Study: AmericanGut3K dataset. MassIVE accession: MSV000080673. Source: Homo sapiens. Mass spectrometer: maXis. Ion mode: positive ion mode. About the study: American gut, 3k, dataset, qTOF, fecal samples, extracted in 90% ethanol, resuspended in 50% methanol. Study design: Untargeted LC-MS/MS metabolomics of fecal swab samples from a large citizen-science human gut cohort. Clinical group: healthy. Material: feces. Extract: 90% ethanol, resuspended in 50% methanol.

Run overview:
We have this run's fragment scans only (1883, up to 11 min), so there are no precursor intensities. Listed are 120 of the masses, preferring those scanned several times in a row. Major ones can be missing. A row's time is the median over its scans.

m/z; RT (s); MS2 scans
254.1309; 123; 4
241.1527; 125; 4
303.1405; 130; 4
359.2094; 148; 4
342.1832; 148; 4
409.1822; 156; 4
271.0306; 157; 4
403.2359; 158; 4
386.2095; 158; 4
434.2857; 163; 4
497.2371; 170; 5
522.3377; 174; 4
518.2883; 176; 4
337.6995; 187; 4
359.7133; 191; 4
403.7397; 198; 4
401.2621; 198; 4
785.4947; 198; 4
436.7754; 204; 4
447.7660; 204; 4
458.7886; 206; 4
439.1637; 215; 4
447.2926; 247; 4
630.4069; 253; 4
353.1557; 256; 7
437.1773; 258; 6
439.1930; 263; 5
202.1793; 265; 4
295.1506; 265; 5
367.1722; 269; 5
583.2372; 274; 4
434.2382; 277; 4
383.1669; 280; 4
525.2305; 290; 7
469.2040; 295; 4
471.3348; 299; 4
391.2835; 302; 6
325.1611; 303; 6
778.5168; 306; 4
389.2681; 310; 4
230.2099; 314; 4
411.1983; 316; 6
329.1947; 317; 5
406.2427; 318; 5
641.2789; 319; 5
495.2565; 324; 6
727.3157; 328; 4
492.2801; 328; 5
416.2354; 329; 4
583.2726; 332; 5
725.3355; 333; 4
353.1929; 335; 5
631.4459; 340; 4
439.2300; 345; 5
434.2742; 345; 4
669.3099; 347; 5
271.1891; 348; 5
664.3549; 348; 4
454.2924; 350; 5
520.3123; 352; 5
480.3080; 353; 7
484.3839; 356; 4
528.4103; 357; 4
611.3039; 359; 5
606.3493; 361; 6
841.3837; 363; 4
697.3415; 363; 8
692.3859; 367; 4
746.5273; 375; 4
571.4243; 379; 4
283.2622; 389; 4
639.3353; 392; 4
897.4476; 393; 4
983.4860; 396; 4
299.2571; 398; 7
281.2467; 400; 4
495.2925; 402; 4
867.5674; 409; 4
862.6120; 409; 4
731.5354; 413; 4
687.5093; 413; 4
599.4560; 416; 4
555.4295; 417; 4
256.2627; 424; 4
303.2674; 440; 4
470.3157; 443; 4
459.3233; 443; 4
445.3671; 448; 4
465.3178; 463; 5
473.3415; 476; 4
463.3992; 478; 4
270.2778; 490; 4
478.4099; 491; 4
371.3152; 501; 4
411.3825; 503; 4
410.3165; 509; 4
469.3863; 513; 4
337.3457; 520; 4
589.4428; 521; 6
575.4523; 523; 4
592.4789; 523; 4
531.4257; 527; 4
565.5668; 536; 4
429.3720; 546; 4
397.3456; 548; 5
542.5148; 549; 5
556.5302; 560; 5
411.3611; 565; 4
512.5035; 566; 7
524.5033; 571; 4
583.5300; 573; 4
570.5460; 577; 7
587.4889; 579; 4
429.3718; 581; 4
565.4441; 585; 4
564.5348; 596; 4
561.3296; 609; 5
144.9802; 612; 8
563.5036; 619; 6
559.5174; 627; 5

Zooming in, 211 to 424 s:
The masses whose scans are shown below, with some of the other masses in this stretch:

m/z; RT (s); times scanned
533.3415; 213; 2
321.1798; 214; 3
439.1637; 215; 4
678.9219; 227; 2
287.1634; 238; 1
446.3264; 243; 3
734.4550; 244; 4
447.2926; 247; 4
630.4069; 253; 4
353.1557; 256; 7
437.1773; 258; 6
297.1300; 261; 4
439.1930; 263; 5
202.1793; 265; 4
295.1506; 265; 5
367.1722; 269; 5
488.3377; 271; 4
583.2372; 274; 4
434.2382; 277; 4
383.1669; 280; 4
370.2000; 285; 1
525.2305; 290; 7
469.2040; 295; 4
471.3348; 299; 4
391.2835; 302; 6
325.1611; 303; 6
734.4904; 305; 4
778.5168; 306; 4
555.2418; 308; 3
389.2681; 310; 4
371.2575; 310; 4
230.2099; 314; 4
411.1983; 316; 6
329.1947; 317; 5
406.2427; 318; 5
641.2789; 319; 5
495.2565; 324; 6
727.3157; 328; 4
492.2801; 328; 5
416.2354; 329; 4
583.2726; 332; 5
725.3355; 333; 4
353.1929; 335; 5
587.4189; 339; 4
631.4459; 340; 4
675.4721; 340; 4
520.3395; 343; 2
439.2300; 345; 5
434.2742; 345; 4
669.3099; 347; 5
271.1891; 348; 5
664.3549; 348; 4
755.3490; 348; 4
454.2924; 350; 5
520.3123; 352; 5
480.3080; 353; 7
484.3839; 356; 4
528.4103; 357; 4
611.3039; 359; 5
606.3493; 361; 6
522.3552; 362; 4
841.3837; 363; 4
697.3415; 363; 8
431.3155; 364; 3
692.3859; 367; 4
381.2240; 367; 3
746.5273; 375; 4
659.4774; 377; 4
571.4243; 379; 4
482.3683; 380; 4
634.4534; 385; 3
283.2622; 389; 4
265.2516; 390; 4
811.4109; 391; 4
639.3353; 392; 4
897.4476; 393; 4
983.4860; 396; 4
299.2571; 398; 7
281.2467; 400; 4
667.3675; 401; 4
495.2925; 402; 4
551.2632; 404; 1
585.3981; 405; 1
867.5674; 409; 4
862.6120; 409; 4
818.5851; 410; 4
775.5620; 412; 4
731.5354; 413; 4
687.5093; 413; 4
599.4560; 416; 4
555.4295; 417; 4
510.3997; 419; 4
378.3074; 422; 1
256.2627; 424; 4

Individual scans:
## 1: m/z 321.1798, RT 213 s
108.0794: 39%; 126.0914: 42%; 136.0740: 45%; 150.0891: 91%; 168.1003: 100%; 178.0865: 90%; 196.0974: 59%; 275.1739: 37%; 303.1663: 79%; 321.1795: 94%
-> C17H25N2O4+; most likely C17H24N2O4 as [M+H]+. No structure assigned. A better scan would help confirm this. (p = 0.80).
Peak assignments: 108.0794 C7H10N+; 126.0914 C7H12NO+; 136.0740 C8H10NO+; 168.1003 C9H14NO2+; 275.1739 C16H23N2O2+ (CH2O2 lost); 303.1663 C17H23N2O3+ (H2O lost); 321.1795 C17H25N2O4+ (precursor)

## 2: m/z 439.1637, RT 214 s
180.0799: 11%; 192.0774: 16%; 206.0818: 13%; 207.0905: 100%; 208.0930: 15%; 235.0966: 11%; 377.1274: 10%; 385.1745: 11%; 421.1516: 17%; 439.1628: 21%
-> C22H24ClN6O2+; most likely C22H23ClN6O2 as [M+H]+. No structure assigned. (p = 0.97). Class: Azoles.
Chance of each structure for C22H23ClN6O2 [M+H]+: CC(O)CCc1nc(Cl)c(CO)n1Cc1ccc(-c2ccccc2-c2nn[nH]n2)cc1, p=6%; CCCC(O)c1nc(Cl)c(CO)n1Cc1ccc(-c2ccccc2-c2nn[nH]n2)cc1, p=4%; other, p=90%
Peak assignments: 180.0799 C13H10N+; 192.0774 C8H15ClNO2+; 206.0818 C14H10N2+•; 207.0905 C14H11N2+; 385.1745 C22H21N6O+; 421.1516 C22H22ClN6O+ (H2O lost); 439.1628 C22H24ClN6O2+ (precursor)

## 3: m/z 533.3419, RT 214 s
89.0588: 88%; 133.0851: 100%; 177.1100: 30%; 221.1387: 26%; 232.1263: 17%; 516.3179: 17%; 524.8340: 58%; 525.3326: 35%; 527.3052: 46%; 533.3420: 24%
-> Fragments with one fitting formula: 89.0588 C4H9O2+. Commonly read as 89.0588 (polyethylene glycol unit), though other structures fit.

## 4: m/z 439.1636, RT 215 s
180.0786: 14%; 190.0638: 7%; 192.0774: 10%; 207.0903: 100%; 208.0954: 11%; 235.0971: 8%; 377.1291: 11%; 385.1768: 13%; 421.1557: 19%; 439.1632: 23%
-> Ion formula C22H24ClN6O2+; adduct and structure open. (p = 0.99). Class: Azoles.
Peak assignments: 180.0786 C13H10N+; 190.0638 C14H8N+; 192.0774 C8H15ClNO2+; 207.0903 C14H11N2+; 385.1768 C22H21N6O+; 439.1632 C22H24ClN6O2+ (precursor)

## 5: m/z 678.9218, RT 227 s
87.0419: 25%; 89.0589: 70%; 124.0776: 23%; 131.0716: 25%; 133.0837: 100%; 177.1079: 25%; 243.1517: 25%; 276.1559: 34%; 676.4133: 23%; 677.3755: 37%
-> Fragments with one fitting formula: 89.0589 C4H9O2+. Commonly read as 89.0589 (polyethylene glycol unit), though other structures fit.

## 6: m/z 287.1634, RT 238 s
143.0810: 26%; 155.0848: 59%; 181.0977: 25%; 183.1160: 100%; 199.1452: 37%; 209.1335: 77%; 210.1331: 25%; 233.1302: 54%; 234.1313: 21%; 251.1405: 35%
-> C18H23O3+; most likely C18H22O3 as [M+H]+. No structure assigned.

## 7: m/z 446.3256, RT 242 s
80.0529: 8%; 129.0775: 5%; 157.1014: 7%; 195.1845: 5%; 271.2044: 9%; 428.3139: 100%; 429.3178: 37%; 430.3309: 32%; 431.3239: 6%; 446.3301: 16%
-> Ion formula C27H44NO4+; adduct and structure open. (p = 0.96).
Peak assignments: 271.2044 C19H27O+; 428.3139 C27H42NO3+ (H2O lost)

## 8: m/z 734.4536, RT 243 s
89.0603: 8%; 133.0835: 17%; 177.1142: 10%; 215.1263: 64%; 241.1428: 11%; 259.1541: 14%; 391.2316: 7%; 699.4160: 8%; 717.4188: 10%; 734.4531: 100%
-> Ion formula C33H68NO16+; adduct and structure open. (p = 0.95).
Peak assignments: 177.1142 C11H15NO+•; 215.1263 C11H19O4+; 241.1428 C13H21O4+; 259.1541 C16H21NO2+•; 391.2316 C19H35O8+; 699.4160 C33H63O15+ (H2O + NH3 lost); 717.4188 C33H65O16+ (NH3 lost)

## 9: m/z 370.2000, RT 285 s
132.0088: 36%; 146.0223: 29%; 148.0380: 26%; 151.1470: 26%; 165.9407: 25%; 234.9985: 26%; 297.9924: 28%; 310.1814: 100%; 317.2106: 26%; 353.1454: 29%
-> Fragments with one fitting formula: 151.1470 C11H19+.

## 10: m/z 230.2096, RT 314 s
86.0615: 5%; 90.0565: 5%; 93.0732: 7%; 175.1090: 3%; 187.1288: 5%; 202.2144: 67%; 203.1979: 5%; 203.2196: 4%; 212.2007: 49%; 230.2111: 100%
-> C13H28NO2+; most likely C13H27NO2 as [M+H]+. No structure assigned. (p = 0.93).
Peak assignments: 202.2144 C12H28NO+ (CO lost); 203.1979 C12H27O2+ (HCN lost); 212.2007 C13H26NO+ (H2O lost); 230.2111 C13H28NO2+ (precursor)

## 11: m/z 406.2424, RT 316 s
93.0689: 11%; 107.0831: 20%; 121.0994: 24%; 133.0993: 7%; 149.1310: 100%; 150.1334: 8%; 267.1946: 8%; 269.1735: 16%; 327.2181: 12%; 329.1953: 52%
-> C19H36NO8+; most likely C19H32O8 as [M+NH4]+. No structure assigned. (p = 0.95). Class: Carboxylic acids and derivatives.
Peak assignments: 93.0689 C7H9+; 121.0994 C9H13+; 133.0993 C10H13+; 149.1310 C11H17+; 267.1946 C16H27O3+; 269.1735 C15H25O4+; 329.1953 C17H29O6+ (C2H7NO2 lost)

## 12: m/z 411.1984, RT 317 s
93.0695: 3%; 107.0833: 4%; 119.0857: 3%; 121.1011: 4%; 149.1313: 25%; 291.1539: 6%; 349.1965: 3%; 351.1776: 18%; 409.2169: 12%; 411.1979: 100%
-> Comes out with scan 11, and together they fit one molecule, C19H32O8, as [M+NH4]+ there and [M+Na]+ here. That would make the ion C19H32NaO8+.
Peak assignments: 93.0695 C7H9+; 119.0857 C9H11+; 121.1011 C9H13+; 149.1313 C11H17+; 291.1539 C15H24NaO4+; 349.1965 C18H30NaO5+ (CH2O3 lost); 411.1979 C19H32NaO8+ (precursor)

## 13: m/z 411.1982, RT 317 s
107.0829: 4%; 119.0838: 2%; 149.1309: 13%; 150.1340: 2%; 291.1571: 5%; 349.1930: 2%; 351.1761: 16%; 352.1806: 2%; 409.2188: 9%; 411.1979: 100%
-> Appears at about the same time as scan 11, and together they fit one molecule, C19H32O8, as [M+NH4]+ there and [M+Na]+ here. So this ion is probably C19H32NaO8+.
Peak assignments: 119.0838 C9H11+; 149.1309 C11H17+; 291.1571 C17H23O4+; 351.1761 C17H28NaO6+ (C2H4O2 lost); 411.1979 C19H32NaO8+ (precursor)

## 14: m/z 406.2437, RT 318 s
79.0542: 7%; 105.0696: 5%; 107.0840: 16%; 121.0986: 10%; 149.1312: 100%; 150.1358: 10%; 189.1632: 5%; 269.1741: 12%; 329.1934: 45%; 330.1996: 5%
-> C19H36NO8+; most likely C19H32O8 as [M+NH4]+. No structure assigned. (p = 0.97). Class: Carboxylic acids and derivatives.
Peak assignments: 79.0542 C6H7+; 105.0696 C8H9+; 107.0840 C8H11+; 149.1312 C11H17+; 189.1632 C14H21+; 269.1741 C15H25O4+; 329.1934 C17H29O6+ (C2H7NO2 lost)

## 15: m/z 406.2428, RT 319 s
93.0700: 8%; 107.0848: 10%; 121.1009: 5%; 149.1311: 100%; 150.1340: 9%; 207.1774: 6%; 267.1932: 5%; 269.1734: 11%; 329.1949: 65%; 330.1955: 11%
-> C19H36NO8+; most likely C19H32O8 as [M+NH4]+. No structure assigned. (p = 0.97).
Peak assignments: 93.0700 C7H9+; 107.0848 C8H11+; 121.1009 C9H13+; 149.1311 C11H17+; 267.1932 C16H27O3+; 269.1734 C15H25O4+; 329.1949 C17H29O6+ (C2H7NO2 lost)

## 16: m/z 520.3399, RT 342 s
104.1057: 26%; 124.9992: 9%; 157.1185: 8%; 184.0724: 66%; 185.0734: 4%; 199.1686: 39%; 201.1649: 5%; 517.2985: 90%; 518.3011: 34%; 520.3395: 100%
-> LPC 18:2, C26H50NO7P, [M+H]+; lysophosphatidylcholine by its class-specific fragments. Double-bond position and branching are not determined.
Peak assignments: 104.1057 C5H14NO+; 124.9992 C2H6O4P+; 184.0724 C5H15NO4P+; 199.1686 C12H23O2+; 520.3395 C26H51NO7P+ (precursor)

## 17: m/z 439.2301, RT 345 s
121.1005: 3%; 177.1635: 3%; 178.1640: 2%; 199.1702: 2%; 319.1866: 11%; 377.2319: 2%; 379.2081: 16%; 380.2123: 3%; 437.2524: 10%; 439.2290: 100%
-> C21H36NaO8+; most likely C21H36O8 as [M+Na]+. No structure assigned. (p = 0.98). Class: Carboxylic acids and derivatives.
Peak assignments: 121.1005 C9H13+; 177.1635 C13H21+; 439.2290 C21H36NaO8+ (precursor)

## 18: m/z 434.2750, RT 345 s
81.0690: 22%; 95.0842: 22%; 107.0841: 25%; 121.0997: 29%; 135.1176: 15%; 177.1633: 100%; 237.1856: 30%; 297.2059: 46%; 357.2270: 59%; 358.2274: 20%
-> Comes out with scan 17, and together they fit one molecule, C21H36O8, as [M+Na]+ there and [M+NH4]+ here. That would make the ion C21H40NO8+.
Peak assignments: 81.0690 C6H9+; 95.0842 C7H11+; 107.0841 C8H11+; 121.0997 C9H13+; 177.1633 C13H21+; 357.2270 C19H33O6+ (C2H7NO2 lost)

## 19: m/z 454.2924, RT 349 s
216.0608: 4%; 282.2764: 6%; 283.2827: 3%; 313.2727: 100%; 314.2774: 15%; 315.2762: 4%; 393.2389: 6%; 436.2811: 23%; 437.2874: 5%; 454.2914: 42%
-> lysophosphatidylethanolamine; LPE 16:0; C21H44NO7P; [M+H]+.
Peak assignments: 216.0608 C5H15NO6P+; 282.2764 C18H36NO+; 313.2727 C19H37O3+; 393.2389 C19H38O6P+ (C2H7NO lost); 436.2811 C21H43NO6P+ (H2O lost); 454.2914 C21H45NO7P+ (precursor)

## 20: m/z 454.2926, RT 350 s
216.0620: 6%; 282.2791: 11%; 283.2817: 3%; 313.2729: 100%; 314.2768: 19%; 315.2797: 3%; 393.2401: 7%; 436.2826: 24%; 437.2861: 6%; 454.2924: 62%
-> Fragments are those of a lysophosphatidylethanolamine. Mass fits LPE 16:0, C21H44NO7P, as [M+H]+.
Peak assignments: 216.0620 C5H15NO6P+; 282.2791 C18H36NO+; 313.2729 C19H37O3+; 454.2924 C21H45NO7P+ (precursor)

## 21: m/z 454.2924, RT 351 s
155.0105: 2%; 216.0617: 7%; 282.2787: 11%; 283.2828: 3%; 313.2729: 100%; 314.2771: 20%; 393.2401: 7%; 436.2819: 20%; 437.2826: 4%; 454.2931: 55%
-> Lipid: LPE 16:0 (C21H44NO7P, [M+H]+).
Peak assignments: 216.0617 C5H15NO6P+; 282.2787 C18H36NO+; 313.2729 C19H37O3+; 436.2819 C21H43NO6P+ (H2O lost); 454.2931 C21H45NO7P+ (precursor)

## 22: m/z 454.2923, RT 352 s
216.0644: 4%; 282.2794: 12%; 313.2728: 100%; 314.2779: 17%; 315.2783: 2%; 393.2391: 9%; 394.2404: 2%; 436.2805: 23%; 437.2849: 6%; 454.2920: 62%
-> lysophosphatidylethanolamine; LPE 16:0; C21H44NO7P; [M+H]+.
Peak assignments: 313.2728 C19H37O3+; 393.2391 C19H38O6P+ (C2H7NO lost); 436.2805 C21H43NO6P+ (H2O lost); 454.2920 C21H45NO7P+ (precursor)

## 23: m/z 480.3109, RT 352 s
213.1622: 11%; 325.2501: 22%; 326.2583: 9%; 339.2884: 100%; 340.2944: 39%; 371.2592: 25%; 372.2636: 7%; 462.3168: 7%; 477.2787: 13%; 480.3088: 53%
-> [M+H]+ of LPE 18:1, C23H46NO7P (rule-based lipid annotation).
Peak assignments: 213.1622 C16H21+; 339.2884 C21H39O3+; 480.3088 C23H47NO7P+ (precursor)

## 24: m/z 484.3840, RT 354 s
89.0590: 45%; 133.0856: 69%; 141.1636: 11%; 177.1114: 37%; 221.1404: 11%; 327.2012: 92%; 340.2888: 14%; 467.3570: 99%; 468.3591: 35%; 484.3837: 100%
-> C24H54NO8+; most likely C24H50O8 as [M+NH4]+. No structure assigned. (p = 0.92). Class: Organooxygen compounds.
Chance of each structure for C24H50O8 [M+NH4]+: CCCCCCCCCCOCCOCCOCCOCCOCCOCCOCCO, p=37%; other, p=63%
Peak assignments: 89.0590 C4H9O2+; 133.0856 C6H13O3+; 141.1636 C10H21+; 177.1114 C8H17O4+; 221.1404 C13H19NO2+•; 327.2012 C14H31O8+; 467.3570 C24H51O8+ (NH3 lost); 484.3837 C24H54NO8+ (precursor)

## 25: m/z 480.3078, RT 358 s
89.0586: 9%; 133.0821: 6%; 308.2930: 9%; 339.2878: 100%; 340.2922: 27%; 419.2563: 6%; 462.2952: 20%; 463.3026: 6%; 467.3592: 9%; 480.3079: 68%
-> Lipid: LPE 18:1 (C23H46NO7P, [M+H]+).
Peak assignments: 89.0586 C4H9O2+; 308.2930 C20H38NO+; 339.2878 C21H39O3+; 462.2952 C23H45NO6P+ (H2O lost); 480.3079 C23H47NO7P+ (precursor)

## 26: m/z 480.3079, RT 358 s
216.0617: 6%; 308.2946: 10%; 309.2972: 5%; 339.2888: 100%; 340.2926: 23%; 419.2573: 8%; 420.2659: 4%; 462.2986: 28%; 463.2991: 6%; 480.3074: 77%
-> LPE 18:1, C23H46NO7P, [M+H]+; lysophosphatidylethanolamine by its class-specific fragments.
Peak assignments: 216.0617 C5H15NO6P+; 308.2946 C20H38NO+; 339.2888 C21H39O3+; 480.3074 C23H47NO7P+ (precursor)

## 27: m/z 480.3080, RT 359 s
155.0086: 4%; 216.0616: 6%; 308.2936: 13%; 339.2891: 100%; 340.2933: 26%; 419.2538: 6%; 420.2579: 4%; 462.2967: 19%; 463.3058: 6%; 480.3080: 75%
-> LPE 18:1, C23H46NO7P, [M+H]+; lysophosphatidylethanolamine by its class-specific fragments.
Peak assignments: 216.0616 C5H15NO6P+; 308.2936 C20H38NO+; 339.2891 C21H39O3+; 419.2538 C21H40O6P+ (C2H7NO lost); 462.2967 C23H45NO6P+ (H2O lost); 480.3080 C23H47NO7P+ (precursor)

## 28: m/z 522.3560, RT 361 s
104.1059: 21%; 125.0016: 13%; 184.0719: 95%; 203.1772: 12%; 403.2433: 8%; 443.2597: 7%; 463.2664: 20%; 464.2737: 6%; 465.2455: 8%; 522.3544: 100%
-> lysophosphatidylcholine; LPC 18:1; C26H52NO7P; [M+H]+.
Peak assignments: 104.1059 C5H14NO+; 184.0719 C5H15NO4P+; 203.1772 C15H23+; 464.2737 C22H43NO7P+ (C4H10 lost); 522.3544 C26H53NO7P+ (precursor)

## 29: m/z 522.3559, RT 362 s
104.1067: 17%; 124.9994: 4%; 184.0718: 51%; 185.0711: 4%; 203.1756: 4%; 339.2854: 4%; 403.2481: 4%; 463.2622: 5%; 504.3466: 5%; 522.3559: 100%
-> LPC 18:1, C26H52NO7P, [M+H]+; lysophosphatidylcholine by its class-specific fragments.
Peak assignments: 104.1067 C5H14NO+; 124.9994 C2H6O4P+; 184.0718 C5H15NO4P+; 339.2854 C21H39O3+; 522.3559 C26H53NO7P+ (precursor)

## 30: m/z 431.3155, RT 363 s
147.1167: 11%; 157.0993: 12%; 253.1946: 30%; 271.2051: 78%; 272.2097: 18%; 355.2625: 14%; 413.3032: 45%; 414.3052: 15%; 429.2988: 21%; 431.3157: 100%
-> C27H43O4+; most likely C27H42O4 as [M+H]+. No structure assigned. (p = 0.95). Class: Steroids and steroid derivatives.
Peak assignments: 147.1167 C11H15+; 157.0993 C12H13+; 253.1946 C19H25+; 271.2051 C19H27O+; 355.2625 C24H35O2+ (C3H8O2 lost); 413.3032 C27H41O3+ (H2O lost); 431.3157 C27H43O4+ (precursor)

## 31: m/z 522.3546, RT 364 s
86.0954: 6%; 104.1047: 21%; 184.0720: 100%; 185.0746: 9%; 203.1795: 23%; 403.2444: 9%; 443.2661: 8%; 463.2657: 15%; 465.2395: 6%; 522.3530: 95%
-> Ion formula C26H53NO7P+; adduct and structure open. (p = 1.00). Class: Glycerophospholipids.
Peak assignments: 86.0954 C5H12N+; 184.0720 C5H15NO4P+; 522.3530 C26H53NO7P+ (precursor)

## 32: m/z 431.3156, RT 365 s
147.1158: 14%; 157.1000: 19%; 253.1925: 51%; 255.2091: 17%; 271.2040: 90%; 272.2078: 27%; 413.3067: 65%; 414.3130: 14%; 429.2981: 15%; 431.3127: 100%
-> C27H43O4+; most likely C27H42O4 as [M+H]+. No structure assigned. (p = 0.92). Class: Steroids and steroid derivatives.
Peak assignments: 147.1158 C11H15+; 157.1000 C12H13+; 253.1925 C19H25+; 255.2091 C19H27+; 271.2040 C19H27O+; 431.3127 C27H43O4+ (precursor)

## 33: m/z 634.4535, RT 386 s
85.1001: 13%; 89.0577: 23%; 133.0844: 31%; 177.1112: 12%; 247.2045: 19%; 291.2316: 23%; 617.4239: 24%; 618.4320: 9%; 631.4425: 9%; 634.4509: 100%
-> [M+NH4]+ of C33H60O10: Nonoxynol-9, CCCCCCCCCc1ccc(OCCOCCOCCOCCOCCOCCOCCOCCOCCO)cc1, or an isomer much like it. (p = 0.94).
Chance of each structure for C33H60O10 [M+NH4]+: Nonoxynol-9, CCCCCCCCCc1ccc(OCCOCCOCCOCCOCCOCCOCCOCCOCCO)cc1, p=43%; CCCCCCC(C)(C)c1ccc(OCCOCCOCCOCCOCCOCCOCCOCCOCCO)cc1, p=8%; CCC(C)CC(C)(CC)c1ccc(OCCOCCOCCOCCOCCOCCOCCOCCOCCO)cc1, p=4%; other, p=45%
Peak assignments: 85.1001 C6H13+; 133.0844 C6H13O3+; 177.1112 C8H17O4+; 247.2045 C17H27O+; 291.2316 C19H31O2+; 617.4239 C33H61O10+ (NH3 lost); 634.4509 C33H64NO10+ (precursor)

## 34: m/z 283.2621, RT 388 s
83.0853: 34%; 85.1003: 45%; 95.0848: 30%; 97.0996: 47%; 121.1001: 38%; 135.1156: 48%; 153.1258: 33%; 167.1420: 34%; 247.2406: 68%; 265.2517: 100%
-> Ion formula C18H35O2+; adduct and structure open. (p = 1.00).
Peak assignments: 83.0853 C6H11+; 85.1003 C6H13+; 95.0848 C7H11+; 97.0996 C7H13+; 121.1001 C9H13+; 135.1156 C10H15+; 153.1258 C10H17O+; 167.1420 C11H19O+; 247.2406 C18H31+ (2 H2O lost); 265.2517 C18H33O+ (H2O lost)

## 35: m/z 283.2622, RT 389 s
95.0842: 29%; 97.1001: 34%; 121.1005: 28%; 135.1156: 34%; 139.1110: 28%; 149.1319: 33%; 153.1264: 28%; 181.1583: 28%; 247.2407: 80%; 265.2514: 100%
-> Ion formula C18H35O2+; adduct and structure open. (p = 1.00).
Peak assignments: 95.0842 C7H11+; 97.1001 C7H13+; 121.1005 C9H13+; 135.1156 C10H15+; 139.1110 C9H15O+; 149.1319 C11H17+; 153.1264 C10H17O+; 181.1583 C12H21O+; 247.2407 C18H31+ (2 H2O lost); 265.2514 C18H33O+ (H2O lost)

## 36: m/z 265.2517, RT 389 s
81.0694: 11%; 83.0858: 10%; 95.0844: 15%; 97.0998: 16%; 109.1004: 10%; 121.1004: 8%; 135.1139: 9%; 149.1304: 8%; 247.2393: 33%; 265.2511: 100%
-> Ion formula C18H33O+; adduct and structure open. (p = 1.00). Class: Fatty Acyls.
Peak assignments: 81.0694 C6H9+; 83.0858 C6H11+; 95.0844 C7H11+; 97.0998 C7H13+; 109.1004 C8H13+; 121.1004 C9H13+; 247.2393 C18H31+ (H2O lost); 265.2511 C18H33O+ (precursor)

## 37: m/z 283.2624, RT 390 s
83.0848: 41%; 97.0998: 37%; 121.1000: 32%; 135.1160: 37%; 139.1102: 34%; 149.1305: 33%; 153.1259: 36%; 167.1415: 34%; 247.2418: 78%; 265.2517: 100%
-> Ion formula C18H35O2+; adduct and structure open. (p = 1.00).
Peak assignments: 83.0848 C6H11+; 97.0998 C7H13+; 121.1000 C9H13+; 135.1160 C10H15+; 139.1102 C9H15O+; 149.1305 C11H17+; 153.1259 C10H17O+; 167.1415 C11H19O+; 247.2418 C18H31+ (2 H2O lost); 265.2517 C18H33O+ (H2O lost)

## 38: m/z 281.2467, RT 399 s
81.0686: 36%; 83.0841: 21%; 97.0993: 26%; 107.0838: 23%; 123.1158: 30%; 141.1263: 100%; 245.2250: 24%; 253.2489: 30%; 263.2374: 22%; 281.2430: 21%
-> Ion formula C18H33O2+; adduct and structure open. (p = 1.00).
Peak assignments: 81.0686 C6H9+; 83.0841 C6H11+; 107.0838 C8H11+; 123.1158 C9H15+; 141.1263 C9H17O+; 245.2250 C18H29+ (2 H2O lost); 281.2430 C18H33O2+ (precursor)

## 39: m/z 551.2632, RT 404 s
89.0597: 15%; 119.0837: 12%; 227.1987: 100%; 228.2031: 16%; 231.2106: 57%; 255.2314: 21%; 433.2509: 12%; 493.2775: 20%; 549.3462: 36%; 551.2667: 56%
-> Fragments with one fitting formula: 89.0597 C4H9O2+. Commonly read as 89.0597 (polyethylene glycol unit), though other structures fit.

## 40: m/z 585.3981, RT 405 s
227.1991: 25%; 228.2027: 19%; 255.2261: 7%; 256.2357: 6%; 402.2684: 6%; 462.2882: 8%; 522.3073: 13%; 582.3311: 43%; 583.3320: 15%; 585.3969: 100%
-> Unknown.

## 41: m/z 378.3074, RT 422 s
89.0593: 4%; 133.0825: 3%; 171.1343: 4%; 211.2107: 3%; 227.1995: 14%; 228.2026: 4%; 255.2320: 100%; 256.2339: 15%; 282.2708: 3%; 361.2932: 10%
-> Ion formula probably C24H41O3+. What was isolated is the M+1 isotope of that ion.

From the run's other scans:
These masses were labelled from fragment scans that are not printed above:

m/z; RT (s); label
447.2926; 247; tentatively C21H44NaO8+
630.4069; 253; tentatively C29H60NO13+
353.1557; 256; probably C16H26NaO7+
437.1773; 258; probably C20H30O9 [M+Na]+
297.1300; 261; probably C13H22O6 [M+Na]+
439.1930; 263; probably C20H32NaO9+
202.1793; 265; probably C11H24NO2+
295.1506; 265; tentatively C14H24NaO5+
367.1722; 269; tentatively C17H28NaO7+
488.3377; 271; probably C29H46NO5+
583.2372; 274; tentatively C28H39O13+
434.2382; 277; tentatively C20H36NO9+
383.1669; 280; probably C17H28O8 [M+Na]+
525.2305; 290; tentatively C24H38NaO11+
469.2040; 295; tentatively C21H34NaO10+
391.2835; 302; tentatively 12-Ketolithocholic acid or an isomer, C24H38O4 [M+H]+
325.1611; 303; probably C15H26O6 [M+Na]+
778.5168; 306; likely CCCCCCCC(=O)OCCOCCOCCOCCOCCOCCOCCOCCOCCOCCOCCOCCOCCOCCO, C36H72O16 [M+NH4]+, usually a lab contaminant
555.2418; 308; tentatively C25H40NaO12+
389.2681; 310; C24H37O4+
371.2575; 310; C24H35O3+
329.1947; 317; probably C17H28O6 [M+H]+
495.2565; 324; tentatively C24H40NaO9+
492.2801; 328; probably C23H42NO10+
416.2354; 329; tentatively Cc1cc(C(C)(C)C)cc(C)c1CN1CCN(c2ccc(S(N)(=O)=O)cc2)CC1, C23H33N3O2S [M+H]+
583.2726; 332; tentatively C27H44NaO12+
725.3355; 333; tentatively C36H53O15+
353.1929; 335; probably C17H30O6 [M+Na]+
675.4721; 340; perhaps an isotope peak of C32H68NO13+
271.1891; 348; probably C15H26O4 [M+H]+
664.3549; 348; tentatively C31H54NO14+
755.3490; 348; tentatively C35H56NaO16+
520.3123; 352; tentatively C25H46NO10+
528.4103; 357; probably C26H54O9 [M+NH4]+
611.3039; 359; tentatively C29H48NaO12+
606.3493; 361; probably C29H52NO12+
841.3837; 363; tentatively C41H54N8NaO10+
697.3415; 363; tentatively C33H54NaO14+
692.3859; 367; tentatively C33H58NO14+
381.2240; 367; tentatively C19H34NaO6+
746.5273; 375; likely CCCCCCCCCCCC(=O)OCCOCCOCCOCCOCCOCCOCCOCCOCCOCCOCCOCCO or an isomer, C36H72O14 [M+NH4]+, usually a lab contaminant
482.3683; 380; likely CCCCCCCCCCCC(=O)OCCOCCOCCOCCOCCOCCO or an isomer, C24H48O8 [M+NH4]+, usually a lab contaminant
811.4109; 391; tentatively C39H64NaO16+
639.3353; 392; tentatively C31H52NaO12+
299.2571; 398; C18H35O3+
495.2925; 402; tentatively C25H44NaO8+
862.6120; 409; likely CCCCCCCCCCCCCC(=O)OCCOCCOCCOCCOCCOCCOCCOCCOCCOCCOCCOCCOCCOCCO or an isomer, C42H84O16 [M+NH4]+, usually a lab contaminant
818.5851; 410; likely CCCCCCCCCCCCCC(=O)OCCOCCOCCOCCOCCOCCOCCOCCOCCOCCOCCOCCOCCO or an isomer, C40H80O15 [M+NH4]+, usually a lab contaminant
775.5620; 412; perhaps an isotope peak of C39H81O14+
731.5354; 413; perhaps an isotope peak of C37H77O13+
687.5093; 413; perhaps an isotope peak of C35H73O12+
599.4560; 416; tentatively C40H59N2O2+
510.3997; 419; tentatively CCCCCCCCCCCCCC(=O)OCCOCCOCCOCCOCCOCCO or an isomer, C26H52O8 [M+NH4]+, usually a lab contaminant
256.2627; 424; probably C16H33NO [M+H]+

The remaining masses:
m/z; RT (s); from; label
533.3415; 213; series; probably a PEG-type polymer or detergent, one of a series with steps of C2H4O
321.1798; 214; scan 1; probably C17H24N2O4 [M+H]+
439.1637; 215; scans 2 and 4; probably C22H23ClN6O2 [M+H]+
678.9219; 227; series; probably a PEG-type polymer or detergent, one of a series with steps of C2H4O
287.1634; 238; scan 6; probably C18H22O3 [M+H]+
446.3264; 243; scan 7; C27H44NO4+
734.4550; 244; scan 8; C33H68NO16+
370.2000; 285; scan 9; unknown
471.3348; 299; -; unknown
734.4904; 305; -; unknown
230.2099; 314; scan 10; probably C13H27NO2 [M+H]+
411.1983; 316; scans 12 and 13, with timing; probably [M+Na]+ of the molecule that gives 406.2427 (C19H32O8)
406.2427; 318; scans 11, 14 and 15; probably C19H32O8 [M+NH4]+
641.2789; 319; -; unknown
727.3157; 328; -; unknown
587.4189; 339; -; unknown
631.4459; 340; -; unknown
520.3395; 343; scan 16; LPC 18:2, C26H50NO7P [M+H]+
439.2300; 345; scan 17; probably C21H36O8 [M+Na]+
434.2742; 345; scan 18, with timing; probably [M+NH4]+ of the molecule that gives 439.2300 (C21H36O8)
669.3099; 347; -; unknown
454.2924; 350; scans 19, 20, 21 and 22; LPE 16:0, C21H44NO7P [M+H]+
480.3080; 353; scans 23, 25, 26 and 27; LPE 18:1, C23H46NO7P [M+H]+
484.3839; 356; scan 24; probably C24H50O8 [M+NH4]+
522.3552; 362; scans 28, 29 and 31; LPC 18:1, C26H52NO7P [M+H]+
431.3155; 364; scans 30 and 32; probably C27H42O4 [M+H]+
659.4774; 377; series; probably a PEG-type polymer or detergent, one of a series with steps of C2H4O
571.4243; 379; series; probably a PEG-type polymer or detergent, one of a series with steps of C2H4O
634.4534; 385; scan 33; Nonoxynol-9 or an isomer, C33H60O10 [M+NH4]+, usually a lab contaminant
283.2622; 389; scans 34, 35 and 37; C18H35O2+
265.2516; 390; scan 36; C18H33O+
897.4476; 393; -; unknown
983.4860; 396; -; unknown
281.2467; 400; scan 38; C18H33O2+
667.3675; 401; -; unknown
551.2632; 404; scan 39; unknown
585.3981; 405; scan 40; unknown
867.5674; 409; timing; probably [M+Na]+ of the molecule that gives 862.6120 (C42H84O16), usually a lab contaminant
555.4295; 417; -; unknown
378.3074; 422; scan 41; perhaps an isotope peak of C24H41O3+

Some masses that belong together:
- At 318 s, 2 masses probably come from one molecule, C19H32O8: 406.2427 [M+NH4]+ and 411.1983 [M+Na]+.
- At 345 s, 2 masses probably come from one molecule, C21H36O8: 439.2300 [M+Na]+ and 434.2742 [M+NH4]+.
- At 409 s, 2 masses probably come from one molecule, likely CCCCCCCCCCCCCC(=O)OCCOCCOCCOCCOCCOCCOCCOCCOCCOCCOCCOCCOCCOCCO or an isomer (C42H84O16), usually a lab contaminant: 862.6120 [M+NH4]+ and 867.5674 [M+Na]+.